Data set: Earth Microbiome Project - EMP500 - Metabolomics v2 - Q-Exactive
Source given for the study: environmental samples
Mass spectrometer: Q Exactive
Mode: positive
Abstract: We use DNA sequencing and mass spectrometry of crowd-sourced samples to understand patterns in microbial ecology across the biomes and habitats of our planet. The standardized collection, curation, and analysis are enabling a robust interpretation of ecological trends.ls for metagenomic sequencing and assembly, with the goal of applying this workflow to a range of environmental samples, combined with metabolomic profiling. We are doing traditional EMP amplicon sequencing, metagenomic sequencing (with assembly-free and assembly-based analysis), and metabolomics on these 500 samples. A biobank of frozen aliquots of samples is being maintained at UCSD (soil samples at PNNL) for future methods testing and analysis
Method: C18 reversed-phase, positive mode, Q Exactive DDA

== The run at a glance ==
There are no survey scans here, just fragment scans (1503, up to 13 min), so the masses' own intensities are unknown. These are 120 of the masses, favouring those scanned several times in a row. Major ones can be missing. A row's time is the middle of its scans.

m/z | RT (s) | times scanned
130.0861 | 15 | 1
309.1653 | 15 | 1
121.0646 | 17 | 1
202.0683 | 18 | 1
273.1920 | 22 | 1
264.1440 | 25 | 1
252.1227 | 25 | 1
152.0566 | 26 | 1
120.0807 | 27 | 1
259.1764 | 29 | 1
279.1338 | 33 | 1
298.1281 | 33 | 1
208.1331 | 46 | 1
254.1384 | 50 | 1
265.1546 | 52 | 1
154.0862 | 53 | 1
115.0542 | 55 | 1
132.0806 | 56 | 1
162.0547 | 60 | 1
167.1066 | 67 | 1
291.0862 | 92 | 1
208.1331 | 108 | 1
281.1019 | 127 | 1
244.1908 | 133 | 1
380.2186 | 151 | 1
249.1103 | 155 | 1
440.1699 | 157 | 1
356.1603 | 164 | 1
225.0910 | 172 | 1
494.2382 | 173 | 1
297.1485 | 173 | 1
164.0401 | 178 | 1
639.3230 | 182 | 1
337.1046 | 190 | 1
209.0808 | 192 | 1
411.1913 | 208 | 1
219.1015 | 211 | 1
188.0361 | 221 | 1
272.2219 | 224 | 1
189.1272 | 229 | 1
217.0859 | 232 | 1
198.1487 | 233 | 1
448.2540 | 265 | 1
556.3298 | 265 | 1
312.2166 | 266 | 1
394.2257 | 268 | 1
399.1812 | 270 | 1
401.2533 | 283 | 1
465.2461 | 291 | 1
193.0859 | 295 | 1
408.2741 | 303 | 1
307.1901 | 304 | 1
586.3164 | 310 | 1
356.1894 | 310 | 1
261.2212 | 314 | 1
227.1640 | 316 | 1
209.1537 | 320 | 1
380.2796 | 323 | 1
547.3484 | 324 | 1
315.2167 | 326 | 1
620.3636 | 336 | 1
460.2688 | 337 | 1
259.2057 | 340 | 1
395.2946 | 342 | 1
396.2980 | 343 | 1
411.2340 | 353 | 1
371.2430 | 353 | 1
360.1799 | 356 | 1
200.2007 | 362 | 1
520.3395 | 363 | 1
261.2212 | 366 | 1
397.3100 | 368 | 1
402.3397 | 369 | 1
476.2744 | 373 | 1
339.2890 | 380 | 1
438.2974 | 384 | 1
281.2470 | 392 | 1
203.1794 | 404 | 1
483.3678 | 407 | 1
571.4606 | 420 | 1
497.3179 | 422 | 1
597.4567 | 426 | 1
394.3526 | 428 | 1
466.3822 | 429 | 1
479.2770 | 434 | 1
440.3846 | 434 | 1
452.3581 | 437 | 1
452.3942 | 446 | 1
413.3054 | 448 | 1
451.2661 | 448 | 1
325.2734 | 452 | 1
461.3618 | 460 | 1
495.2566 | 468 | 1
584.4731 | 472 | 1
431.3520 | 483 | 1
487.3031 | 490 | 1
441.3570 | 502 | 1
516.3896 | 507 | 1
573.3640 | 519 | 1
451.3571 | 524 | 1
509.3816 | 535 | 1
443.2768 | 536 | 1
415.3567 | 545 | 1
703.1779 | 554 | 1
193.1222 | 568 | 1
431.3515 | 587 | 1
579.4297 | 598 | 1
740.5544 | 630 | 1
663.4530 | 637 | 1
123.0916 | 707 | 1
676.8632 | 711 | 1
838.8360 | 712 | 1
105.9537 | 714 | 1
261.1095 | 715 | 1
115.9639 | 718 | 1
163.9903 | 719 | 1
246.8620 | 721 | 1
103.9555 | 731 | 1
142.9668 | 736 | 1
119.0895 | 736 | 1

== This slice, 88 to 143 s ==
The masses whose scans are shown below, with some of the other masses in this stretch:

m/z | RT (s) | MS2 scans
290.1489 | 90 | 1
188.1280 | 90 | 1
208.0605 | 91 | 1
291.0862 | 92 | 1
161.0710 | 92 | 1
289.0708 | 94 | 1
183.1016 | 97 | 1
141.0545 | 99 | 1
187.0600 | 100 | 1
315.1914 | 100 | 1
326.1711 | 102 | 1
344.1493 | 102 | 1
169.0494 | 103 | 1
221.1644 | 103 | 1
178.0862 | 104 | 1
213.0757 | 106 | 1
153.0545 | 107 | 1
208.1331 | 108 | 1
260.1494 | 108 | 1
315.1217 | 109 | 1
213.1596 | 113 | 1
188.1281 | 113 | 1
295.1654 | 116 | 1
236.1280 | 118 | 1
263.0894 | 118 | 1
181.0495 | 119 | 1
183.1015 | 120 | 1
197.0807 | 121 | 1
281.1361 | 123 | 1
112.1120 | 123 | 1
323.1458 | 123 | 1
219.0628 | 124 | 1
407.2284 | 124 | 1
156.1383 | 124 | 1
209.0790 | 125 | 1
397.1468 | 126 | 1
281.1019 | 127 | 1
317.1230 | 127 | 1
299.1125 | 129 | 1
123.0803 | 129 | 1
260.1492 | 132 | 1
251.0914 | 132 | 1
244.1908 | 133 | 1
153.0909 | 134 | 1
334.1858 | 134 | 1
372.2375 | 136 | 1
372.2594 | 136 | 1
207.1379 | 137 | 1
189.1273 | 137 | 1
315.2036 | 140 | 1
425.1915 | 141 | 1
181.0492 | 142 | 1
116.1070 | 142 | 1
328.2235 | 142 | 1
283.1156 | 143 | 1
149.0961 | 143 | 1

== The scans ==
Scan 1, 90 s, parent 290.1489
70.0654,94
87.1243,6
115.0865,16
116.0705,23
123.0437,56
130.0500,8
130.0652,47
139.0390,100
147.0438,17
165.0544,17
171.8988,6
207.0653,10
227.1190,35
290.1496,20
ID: Likely formula C15H19N3O3 ([M+H]+, ion C15H20N3O3+). Class: Carboxylic acids and derivatives.
Peak assignments:
290.1496 precursor
165.0544 C9H9O3+
147.0438 C9H7O2+
139.0390 C7H7O3+
130.0652 C9H8N+
130.0500 C5H8NO3+
123.0437 C7H7O2+
116.0705 C5H10NO2+
115.0865 C5H11N2O+
70.0654 C4H8N+
Chance of each structure for C15H19N3O3 [M+H]+:
2-amino-5-[[2-(1H-indol-3-yl)acetyl]amino]pentanoic acid, NC(CCCNC(=O)Cc1c[nH]c2ccccc12)C(=O)O (in silico) 20%
something else 80%

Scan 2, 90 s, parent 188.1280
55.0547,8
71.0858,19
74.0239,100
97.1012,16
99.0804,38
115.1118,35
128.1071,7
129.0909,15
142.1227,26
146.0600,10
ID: [M+H]+ of C9H17NO3; best candidate, uncertain: 2-amino-4-oxononanoic acid, CCCCCC(=O)CC(N)C(=O)O. Class: Carboxylic acids and derivatives.
Peak assignments:
142.1227 C8H16NO+ (CH2O2 lost)
129.0909 C7H13O2+ (C2H5NO lost)
128.1071 C7H14NO+ (C2H4O2 lost)
115.1118 C7H15O+ (C2H3NO2 lost)
99.0804 C6H11O+ (C3H7NO2 lost)
97.1012 C7H13+ (C2H5NO3 lost)
74.0239 C2H4NO2+
71.0858 C5H11+
55.0547 C4H7+
Chance of each structure for C9H17NO3 [M+H]+:
2-amino-4-oxononanoic acid, CCCCCC(=O)CC(N)C(=O)O 68%
something else 32%

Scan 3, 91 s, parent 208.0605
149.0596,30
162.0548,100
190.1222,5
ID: Likely formula C10H9NO4 ([M+H]+, ion C10H10NO4+).
Peak assignments:
162.0548 C9H8NO2+ (CH2O2 lost)
149.0596 C9H9O2+ (CHNO2 lost)

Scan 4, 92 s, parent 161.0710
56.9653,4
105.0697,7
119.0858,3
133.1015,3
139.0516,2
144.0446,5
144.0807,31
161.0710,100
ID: Best ion formula, uncertain: C9H9N2O+.

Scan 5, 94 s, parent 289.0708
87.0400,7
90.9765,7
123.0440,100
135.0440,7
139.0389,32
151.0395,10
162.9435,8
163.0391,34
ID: Likely formula C15H12O6 ([M+H]+, ion C15H13O6+).
Peak assignments:
163.0391 C9H7O3+
151.0395 C8H7O3+
139.0389 C7H7O3+
135.0440 C8H7O2+
123.0440 C7H7O2+
Chance of each structure:
O=C1Cc2c(O)cc(O)cc2OC1c1ccc(O)c(O)c1 as [M+H]+ 11%
Leucocyanidin, Oc1cc(O)c2c(c1)OC(c1ccc(O)c(O)c1)C(O)C2O as [M+H-H2O]+ 6%
something else 83%

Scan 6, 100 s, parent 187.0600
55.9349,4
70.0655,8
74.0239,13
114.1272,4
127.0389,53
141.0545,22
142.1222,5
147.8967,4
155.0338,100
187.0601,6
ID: Likely formula C8H10O5 ([M+H]+, ion C8H11O5+).
Peak assignments:
187.0601 precursor
155.0338 C7H7O4+ (CH4O lost)
141.0545 C7H9O3+ (CH2O2 lost)
127.0389 C6H7O3+ (C2H4O2 lost)
Chance of each structure for C8H10O5 [M+H]+:
5,6-dimethoxybenzene-1,2,4-triol, COc1c(O)cc(O)c(O)c1OC 8%
3,6-dimethoxybenzene-1,2,4-triol, COc1cc(O)c(OC)c(O)c1O (in silico) 7%
2,4-dimethoxybenzene-1,3,5-triol, COc1c(O)cc(O)c(OC)c1O 4%
4R-Talactone B, COC(=O)CC1=C(O)C(=O)OC1C 4%
something else 77%

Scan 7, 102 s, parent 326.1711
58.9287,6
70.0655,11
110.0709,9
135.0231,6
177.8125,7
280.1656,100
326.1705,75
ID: Likely formula C15H23N3O5 ([M+H]+, ion C15H24N3O5+).
Peak assignments:
326.1705 precursor
280.1656 C14H22N3O3+ (CH2O2 lost)
110.0709 C5H8N3+
70.0655 C4H8N+
Chance of each structure for C15H23N3O5 [M+H]+:
O=C(O)CCCCCCCC(=O)NC(Cc1cnc[nH]1)C(=O)O (in silico) 15%
something else 85%

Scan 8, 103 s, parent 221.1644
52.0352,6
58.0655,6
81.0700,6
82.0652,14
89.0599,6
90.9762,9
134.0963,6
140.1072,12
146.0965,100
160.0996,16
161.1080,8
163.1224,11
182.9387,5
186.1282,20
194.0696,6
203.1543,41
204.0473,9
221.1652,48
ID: Likely formula C13H20N2O ([M+H]+, ion C13H21N2O+).
Peak assignments:
221.1652 precursor
203.1543 C13H19N2+ (H2O lost)
186.1282 C13H16N+ (H2O + NH3 lost)
163.1224 C10H15N2+ (C3H6O lost)
161.1080 C10H13N2+ (C3H8O lost)
160.0996 C10H12N2+•
146.0965 C10H12N+ (C3H9NO lost)
140.1072 C8H14NO+ (C5H7N lost)
134.0963 C9H12N+ (C4H9NO lost)
82.0652 C5H8N+
81.0700 C6H9+
58.0655 C3H8N+

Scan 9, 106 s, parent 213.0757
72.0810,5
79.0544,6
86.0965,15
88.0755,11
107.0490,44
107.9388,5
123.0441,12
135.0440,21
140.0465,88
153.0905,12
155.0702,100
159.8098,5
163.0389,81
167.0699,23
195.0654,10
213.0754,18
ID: Ion C10H13O5+; neutral C10H12O5, RDBE 5; structure open.
Peak assignments:
213.0754 precursor
195.0654 C10H11O4+ (H2O lost)
167.0699 C9H11O3+ (CH2O2 lost)
163.0389 C9H7O3+
155.0702 C8H11O3+ (C2H2O2 lost)
140.0465 C7H8O3+•
135.0440 C8H7O2+ (C2H6O3 lost)
123.0441 C7H7O2+ (C3H6O3 lost)
107.0490 C7H7O+
79.0544 C6H7+

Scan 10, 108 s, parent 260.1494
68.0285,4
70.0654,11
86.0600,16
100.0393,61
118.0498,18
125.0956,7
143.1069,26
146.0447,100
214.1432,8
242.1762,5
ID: Likely formula C12H21NO5 ([M+H]+, ion C12H22NO5+). Class: Carboxylic acids and derivatives.
Peak assignments:
214.1432 C11H20NO3+ (CH2O2 lost)
146.0447 C5H8NO4+
143.1069 C8H15O2+
125.0956 C8H13O+
118.0498 C4H8NO3+
100.0393 C4H6NO2+
86.0600 C4H8NO+
70.0654 C4H8N+

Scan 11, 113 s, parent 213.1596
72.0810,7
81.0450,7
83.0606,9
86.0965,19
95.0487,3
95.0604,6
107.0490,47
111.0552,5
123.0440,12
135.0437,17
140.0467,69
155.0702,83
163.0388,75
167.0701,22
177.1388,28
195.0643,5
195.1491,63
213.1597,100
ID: Likely formula C11H20N2O2 ([M+H]+, ion C11H21N2O2+). Some main peaks are unassigned, so the spectrum may be mixed.

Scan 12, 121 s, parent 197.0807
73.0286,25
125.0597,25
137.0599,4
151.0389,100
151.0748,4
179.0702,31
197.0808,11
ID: [M+H]+ of C10H12O4; best candidate, uncertain: beta-Hydroxypropiovanillone, COc1cc(C(=O)CCO)ccc1O. Class: Organooxygen compounds.
Peak assignments:
197.0808 precursor
179.0702 C10H11O3+ (H2O lost)
151.0748 C9H11O2+ (CH2O2 lost)
151.0389 C8H7O3+ (C2H6O lost)
137.0599 C8H9O2+ (C2H4O2 lost)
125.0597 C7H9O2+ (C3H4O2 lost)
73.0286 C3H5O2+
Chance of each structure for C10H12O4 [M+H]+:
beta-Hydroxypropiovanillone, COc1cc(C(=O)CCO)ccc1O 58%
3-hydroxy-1-(3-hydroxy-4-methoxyphenyl)propan-1-one, COc1ccc(C(=O)CCO)cc1O 3%
something else 39%

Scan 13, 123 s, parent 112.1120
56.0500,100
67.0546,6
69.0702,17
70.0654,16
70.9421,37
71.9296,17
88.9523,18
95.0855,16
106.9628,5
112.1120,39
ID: The ion is C7H14N+.
Peak assignments:
112.1120 precursor
95.0855 C7H11+ (NH3 lost)
70.0654 C4H8N+ (C3H6 lost)
69.0702 C5H9+ (C2H5N lost)
67.0546 C5H7+ (C2H7N lost)
56.0500 C3H6N+ (C4H8 lost)

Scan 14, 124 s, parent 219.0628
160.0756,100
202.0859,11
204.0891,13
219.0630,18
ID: Elutes with scan 12, and together they fit one molecule, C10H12O4, as [M+H]+ there and [M+Na]+ here. That would make the ion C10H12NaO4+.

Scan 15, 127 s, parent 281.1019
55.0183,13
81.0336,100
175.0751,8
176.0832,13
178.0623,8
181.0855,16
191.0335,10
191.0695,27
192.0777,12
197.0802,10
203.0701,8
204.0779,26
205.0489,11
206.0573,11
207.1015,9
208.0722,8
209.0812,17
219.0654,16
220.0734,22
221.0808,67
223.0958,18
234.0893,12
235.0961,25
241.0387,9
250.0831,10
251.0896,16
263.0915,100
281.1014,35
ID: The ion is C14H17O6+.
Peak assignments:
281.1014 precursor
263.0915 C14H15O5+ (H2O lost)
250.0831 C13H14O5+•
235.0961 C13H15O4+ (CH2O2 lost)
234.0893 C13H14O4+•
223.0958 C12H15O4+ (C2H2O2 lost)
221.0808 C12H13O4+ (C2H4O2 lost)
220.0734 C12H12O4+•
219.0654 C12H11O4+ (C2H6O2 lost)
209.0812 C11H13O4+ (C3H4O2 lost)
207.1015 C12H15O3+ (C2H2O3 lost)
206.0573 C11H10O4+•
205.0489 C11H9O4+ (C3H8O2 lost)
204.0779 C12H12O3+•
203.0701 C12H11O3+ (C2H6O3 lost)
197.0802 C10H13O4+ (C4H4O2 lost)
192.0777 C11H12O3+•
191.0695 C11H11O3+ (C3H6O3 lost)
191.0335 C10H7O4+ (C4H10O2 lost)
181.0855 C10H13O3+
176.0832 C11H12O2+•
175.0751 C11H11O2+
81.0336 C5H5O+
55.0183 C3H3O+

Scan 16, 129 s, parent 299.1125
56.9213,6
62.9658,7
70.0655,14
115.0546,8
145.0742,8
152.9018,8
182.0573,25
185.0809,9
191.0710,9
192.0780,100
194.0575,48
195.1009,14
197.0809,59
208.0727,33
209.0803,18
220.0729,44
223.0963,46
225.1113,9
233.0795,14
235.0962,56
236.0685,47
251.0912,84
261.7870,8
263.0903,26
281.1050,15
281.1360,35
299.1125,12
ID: Best formula C14H18O7 as [M+H]+; not identified further.
Peak assignments:
299.1125 precursor
263.0903 C14H15O5+ (2 H2O lost)
251.0912 C13H15O5+ (CH4O2 lost)
236.0685 C12H12O5+•
235.0962 C13H15O4+ (CH2O2 + H2O lost)
225.1113 C12H17O4+ (C2H2O3 lost)
223.0963 C12H15O4+ (C2H4O3 lost)
220.0729 C12H12O4+•
209.0803 C11H13O4+ (C3H6O3 lost)
208.0727 C11H12O4+•
197.0809 C10H13O4+
195.1009 C11H15O3+
194.0575 C10H10O4+•
192.0780 C11H12O3+•
191.0710 C11H11O3+
185.0809 C9H13O4+
182.0573 C9H10O4+•
115.0546 C9H7+

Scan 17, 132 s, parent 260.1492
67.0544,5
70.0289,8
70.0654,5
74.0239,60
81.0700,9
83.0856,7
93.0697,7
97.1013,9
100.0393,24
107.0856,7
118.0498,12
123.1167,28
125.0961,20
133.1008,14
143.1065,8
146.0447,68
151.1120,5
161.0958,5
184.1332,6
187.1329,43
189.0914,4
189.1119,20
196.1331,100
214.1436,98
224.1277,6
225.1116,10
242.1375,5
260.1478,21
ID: Likely formula C12H21NO5 ([M+H]+, ion C12H22NO5+).
Peak assignments:
260.1478 precursor
225.1116 C12H17O4+ (H2O + NH3 lost)
224.1277 C12H18NO3+ (2 H2O lost)
214.1436 C11H20NO3+ (CH2O2 lost)
196.1331 C11H18NO2+ (CH2O2 + H2O lost)
189.1119 C9H17O4+ (C3H5NO lost)
189.0914 C12H13O2+
187.1329 C10H19O3+ (C2H3NO2 lost)
184.1332 C10H18NO2+ (C2H4O3 lost)
161.0958 C11H13O+
151.1120 C10H15O+
146.0447 C5H8NO4+
143.1065 C8H15O2+
133.1008 C10H13+
125.0961 C8H13O+
123.1167 C9H15+
118.0498 C4H8NO3+
107.0856 C8H11+
100.0393 C4H6NO2+
97.1013 C7H13+
93.0697 C7H9+
83.0856 C6H11+
81.0700 C6H9+
74.0239 C2H4NO2+
70.0654 C4H8N+
70.0289 C3H4NO+
67.0544 C5H7+

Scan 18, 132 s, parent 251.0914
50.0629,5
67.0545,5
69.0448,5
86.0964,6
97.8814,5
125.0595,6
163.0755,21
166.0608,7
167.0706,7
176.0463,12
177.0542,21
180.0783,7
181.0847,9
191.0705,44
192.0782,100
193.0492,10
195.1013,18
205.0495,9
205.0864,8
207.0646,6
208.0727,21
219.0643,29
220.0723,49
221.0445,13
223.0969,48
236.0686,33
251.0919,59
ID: The ion is C13H15O5+.
Peak assignments:
251.0919 precursor
236.0686 C12H12O5+•
223.0969 C12H15O4+ (CO lost)
221.0445 C11H9O5+ (C2H6 lost)
220.0723 C12H12O4+•
219.0643 C12H11O4+ (CH4O lost)
208.0727 C11H12O4+•
207.0646 C11H11O4+ (C2H4O lost)
205.0864 C12H13O3+ (CH2O2 lost)
205.0495 C11H9O4+ (C2H6O lost)
195.1013 C11H15O3+ (C2O2 lost)
193.0492 C10H9O4+ (C3H6O lost)
192.0782 C11H12O3+•
191.0705 C11H11O3+ (C2H4O2 lost)
177.0542 C10H9O3+ (C3H6O2 lost)
176.0463 C10H8O3+•
167.0706 C9H11O3+ (C4H4O2 lost)
163.0755 C10H11O2+ (C3H4O3 lost)
125.0595 C7H9O2+
67.0545 C5H7+

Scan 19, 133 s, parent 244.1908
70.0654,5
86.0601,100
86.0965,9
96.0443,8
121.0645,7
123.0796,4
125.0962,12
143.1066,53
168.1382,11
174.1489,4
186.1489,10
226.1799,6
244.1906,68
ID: Likely formula C13H25NO3 ([M+H]+, ion C13H26NO3+).
Peak assignments:
244.1906 precursor
226.1799 C13H24NO2+ (H2O lost)
186.1489 C10H20NO2+ (C3H6O lost)
174.1489 C9H20NO2+ (C4H6O lost)
168.1382 C10H18NO+ (C3H8O2 lost)
143.1066 C8H15O2+
125.0962 C8H13O+
123.0796 C8H11O+
121.0645 C8H9O+
96.0443 C5H6NO+
86.0965 C5H12N+
86.0601 C4H8NO+
70.0654 C4H8N+

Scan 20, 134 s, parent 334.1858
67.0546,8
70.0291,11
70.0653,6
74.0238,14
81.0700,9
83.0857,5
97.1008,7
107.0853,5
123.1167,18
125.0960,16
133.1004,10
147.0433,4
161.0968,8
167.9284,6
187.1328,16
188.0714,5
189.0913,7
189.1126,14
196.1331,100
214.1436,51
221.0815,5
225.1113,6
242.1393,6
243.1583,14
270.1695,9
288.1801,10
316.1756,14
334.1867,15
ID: Likely formula C15H27NO7 ([M+H]+, ion C15H28NO7+).
Peak assignments:
334.1867 precursor
316.1756 C15H26NO6+ (H2O lost)
288.1801 C14H26NO5+ (CH2O2 lost)
270.1695 C14H24NO4+ (CH2O2 + H2O lost)
243.1583 C13H23O4+ (C2H5NO3 lost)
242.1393 C12H20NO4+ (C3H8O3 lost)
225.1113 C12H17O4+
221.0815 C12H13O4+
214.1436 C11H20NO3+
196.1331 C11H18NO2+
189.1126 C9H17O4+
189.0913 C12H13O2+
187.1328 C10H19O3+
161.0968 C11H13O+
147.0433 C9H7O2+
133.1004 C10H13+
125.0960 C8H13O+
123.1167 C9H15+
107.0853 C8H11+
97.1008 C7H13+
83.0857 C6H11+
81.0700 C6H9+
74.0238 C2H4NO2+
70.0653 C4H8N+
70.0291 C3H4NO+
67.0546 C5H7+
Chance of each structure for C15H27NO7 [M+H]+:
O=C(O)CNC(=O)CCCCCCCCC(=O)OCC(O)CO (in silico) 6%
CC(NC(=O)CCCCCCCC(=O)OCC(O)CO)C(=O)O (in silico) 4%
something else 90%

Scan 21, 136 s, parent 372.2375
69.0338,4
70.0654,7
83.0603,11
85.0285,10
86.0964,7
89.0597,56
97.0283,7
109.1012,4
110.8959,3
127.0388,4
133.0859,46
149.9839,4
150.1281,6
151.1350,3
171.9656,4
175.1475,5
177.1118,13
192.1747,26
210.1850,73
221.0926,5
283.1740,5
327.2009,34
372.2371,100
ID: Precursor loses C6H10O5 to 210.1850, C6H12O6 to 192.1747. Candidate ion formulas, none certain: C19H34NO6+, score 0.56. Under C19H34NO6+: fragment formulas: 210.1850 C13H24NO+, 192.1747 C13H22N+, 177.1118 C8H17O4+, 175.1475 C13H19+, 150.1281 C10H16N+, 133.0859 C6H13O3+, 127.0388 C6H7O3+, 109.1012 C8H13+, 97.0283 C5H5O2+, 89.0597 C4H9O2+, 86.0964 C5H12N+, 85.0285 C4H5O2+, 70.0654 C4H8N+, 69.0338 C4H5O+. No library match.

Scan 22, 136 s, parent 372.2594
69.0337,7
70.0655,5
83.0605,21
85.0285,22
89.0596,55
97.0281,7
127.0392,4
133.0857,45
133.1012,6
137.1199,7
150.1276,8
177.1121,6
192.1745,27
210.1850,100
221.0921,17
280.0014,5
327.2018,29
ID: The ion is C16H38NO8+. Class: Organooxygen compounds. A better scan would help confirm this.
Peak assignments:
327.2018 C14H31O8+ (C2H7N lost)
210.1850 C13H24NO+
192.1745 C13H22N+
177.1121 C8H17O4+
150.1276 C10H16N+
133.1012 C10H13+
133.0857 C6H13O3+
127.0392 C6H7O3+
97.0281 C5H5O2+
89.0596 C4H9O2+
85.0285 C4H5O2+
69.0337 C4H5O+

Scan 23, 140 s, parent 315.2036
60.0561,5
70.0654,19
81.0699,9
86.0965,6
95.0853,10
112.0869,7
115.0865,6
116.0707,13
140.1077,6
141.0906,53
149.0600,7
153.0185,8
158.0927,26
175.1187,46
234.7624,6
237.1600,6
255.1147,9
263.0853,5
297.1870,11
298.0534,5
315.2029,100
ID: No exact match. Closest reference: a known compound, CCCC=CC(=O)NC(CCCNC(=N)N)C(=O)O ([M+H]+ 271.1765), shifted by +44.0262 (+C2H4O). 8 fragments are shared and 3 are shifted. That gives C14H26N4O4 ([M+H]+). Treat the relationship as a lead only.
Peak assignments:
315.2029 precursor
237.1600 C13H21N2O2+ (CH6N2O2 lost)
175.1187 C6H15N4O2+
158.0927 C6H12N3O2+
141.0906 C8H13O2+
116.0707 C5H10NO2+
115.0865 C5H11N2O+
112.0869 C5H10N3+
86.0965 C5H12N+
70.0654 C4H8N+

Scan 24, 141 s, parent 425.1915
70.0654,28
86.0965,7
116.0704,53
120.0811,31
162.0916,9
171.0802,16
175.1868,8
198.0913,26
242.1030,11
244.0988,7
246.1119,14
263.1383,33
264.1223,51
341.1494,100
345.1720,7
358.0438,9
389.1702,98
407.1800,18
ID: Likely formula C20H28N2O8 ([M+H]+, ion C20H29N2O8+). Class: Carboxylic acids and derivatives.
Peak assignments:
407.1800 C20H27N2O7+ (H2O lost)
389.1702 C20H25N2O6+ (2 H2O lost)
341.1494 C19H21N2O4+
264.1223 C14H18NO4+
263.1383 C14H19N2O3+
246.1119 C14H16NO3+
242.1030 C11H16NO5+
198.0913 C13H12NO+
171.0802 C12H11O+
162.0916 C10H12NO+
120.0811 C8H10N+
116.0704 C5H10NO2+
86.0965 C5H12N+
70.0654 C4H8N+
Chance of each structure for C20H28N2O8 [M+H]+:
O=C(CNC(Cc1ccccc1)C(=O)N1CCCC1C(=O)O)C(O)C(O)C(O)CO (in silico) 13%
O=C(O)C1CCCN1C(=O)C(Cc1ccccc1)NCC1(O)OC(CO)C(O)C1O (in silico) 4%
something else 83%

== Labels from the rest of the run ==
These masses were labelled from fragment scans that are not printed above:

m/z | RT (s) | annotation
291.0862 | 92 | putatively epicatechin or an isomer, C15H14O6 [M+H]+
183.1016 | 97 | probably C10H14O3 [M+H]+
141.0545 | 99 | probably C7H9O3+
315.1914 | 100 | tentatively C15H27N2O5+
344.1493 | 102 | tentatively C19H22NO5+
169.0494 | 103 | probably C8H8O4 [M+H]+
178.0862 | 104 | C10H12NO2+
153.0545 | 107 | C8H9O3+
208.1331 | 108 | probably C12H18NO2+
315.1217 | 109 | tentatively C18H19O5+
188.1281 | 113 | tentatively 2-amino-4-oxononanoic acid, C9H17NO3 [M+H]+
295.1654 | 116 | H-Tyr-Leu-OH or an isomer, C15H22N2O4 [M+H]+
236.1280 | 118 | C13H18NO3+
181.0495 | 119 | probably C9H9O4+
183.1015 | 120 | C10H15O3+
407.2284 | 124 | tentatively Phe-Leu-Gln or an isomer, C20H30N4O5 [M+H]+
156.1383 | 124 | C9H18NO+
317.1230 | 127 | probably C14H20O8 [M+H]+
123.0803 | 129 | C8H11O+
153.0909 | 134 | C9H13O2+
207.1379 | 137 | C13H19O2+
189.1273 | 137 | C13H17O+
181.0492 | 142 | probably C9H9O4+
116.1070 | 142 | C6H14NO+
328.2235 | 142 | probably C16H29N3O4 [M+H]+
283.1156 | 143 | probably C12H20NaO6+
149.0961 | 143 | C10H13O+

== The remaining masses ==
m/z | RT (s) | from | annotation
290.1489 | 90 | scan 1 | probably C15H19N3O3 [M+H]+
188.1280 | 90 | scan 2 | tentatively 2-amino-4-oxononanoic acid, C9H17NO3 [M+H]+
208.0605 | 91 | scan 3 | probably C10H9NO4 [M+H]+
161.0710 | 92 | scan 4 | tentatively C9H9N2O+
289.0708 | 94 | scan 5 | probably C15H12O6 [M+H]+
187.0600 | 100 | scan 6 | probably C8H10O5 [M+H]+
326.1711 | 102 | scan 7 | probably C15H23N3O5 [M+H]+
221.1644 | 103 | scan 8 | probably C13H20N2O [M+H]+
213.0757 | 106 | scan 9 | C10H13O5+
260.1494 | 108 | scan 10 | probably C12H21NO5 [M+H]+
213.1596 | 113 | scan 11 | probably C11H20N2O2 [M+H]+ (the spectrum may be mixed)
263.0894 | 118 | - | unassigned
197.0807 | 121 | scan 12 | tentatively beta-Hydroxypropiovanillone, C10H12O4 [M+H]+
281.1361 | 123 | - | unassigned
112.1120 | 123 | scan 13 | C7H14N+
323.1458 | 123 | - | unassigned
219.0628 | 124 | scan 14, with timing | probably [M+Na]+ of the molecule that gives 197.0807 (tentatively beta-Hydroxypropiovanillone)
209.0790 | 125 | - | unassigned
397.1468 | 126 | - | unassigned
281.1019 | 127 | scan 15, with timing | probably [M+H-2H2O]+ of the molecule that gives 317.1230 (C14H20O8)
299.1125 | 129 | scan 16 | probably C14H18O7 [M+H]+
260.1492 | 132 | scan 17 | probably C12H21NO5 [M+H]+
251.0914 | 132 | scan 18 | C13H15O5+
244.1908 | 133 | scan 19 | probably C13H25NO3 [M+H]+
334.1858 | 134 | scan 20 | probably C15H27NO7 [M+H]+
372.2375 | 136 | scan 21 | unassigned
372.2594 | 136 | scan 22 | probably C16H38NO8+
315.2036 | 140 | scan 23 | probably C14H26N4O4 [M+H]+
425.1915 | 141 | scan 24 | probably C20H28N2O8 [M+H]+

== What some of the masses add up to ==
- At 121 s, 2 masses probably come from one molecule, tentatively beta-Hydroxypropiovanillone (C10H12O4): 197.0807 [M+H]+ and 219.0628 [M+Na]+.
- At 127 s, 2 masses probably come from one molecule, C14H20O8: 317.1230 [M+H]+ and 281.1019 [M+H-2H2O]+.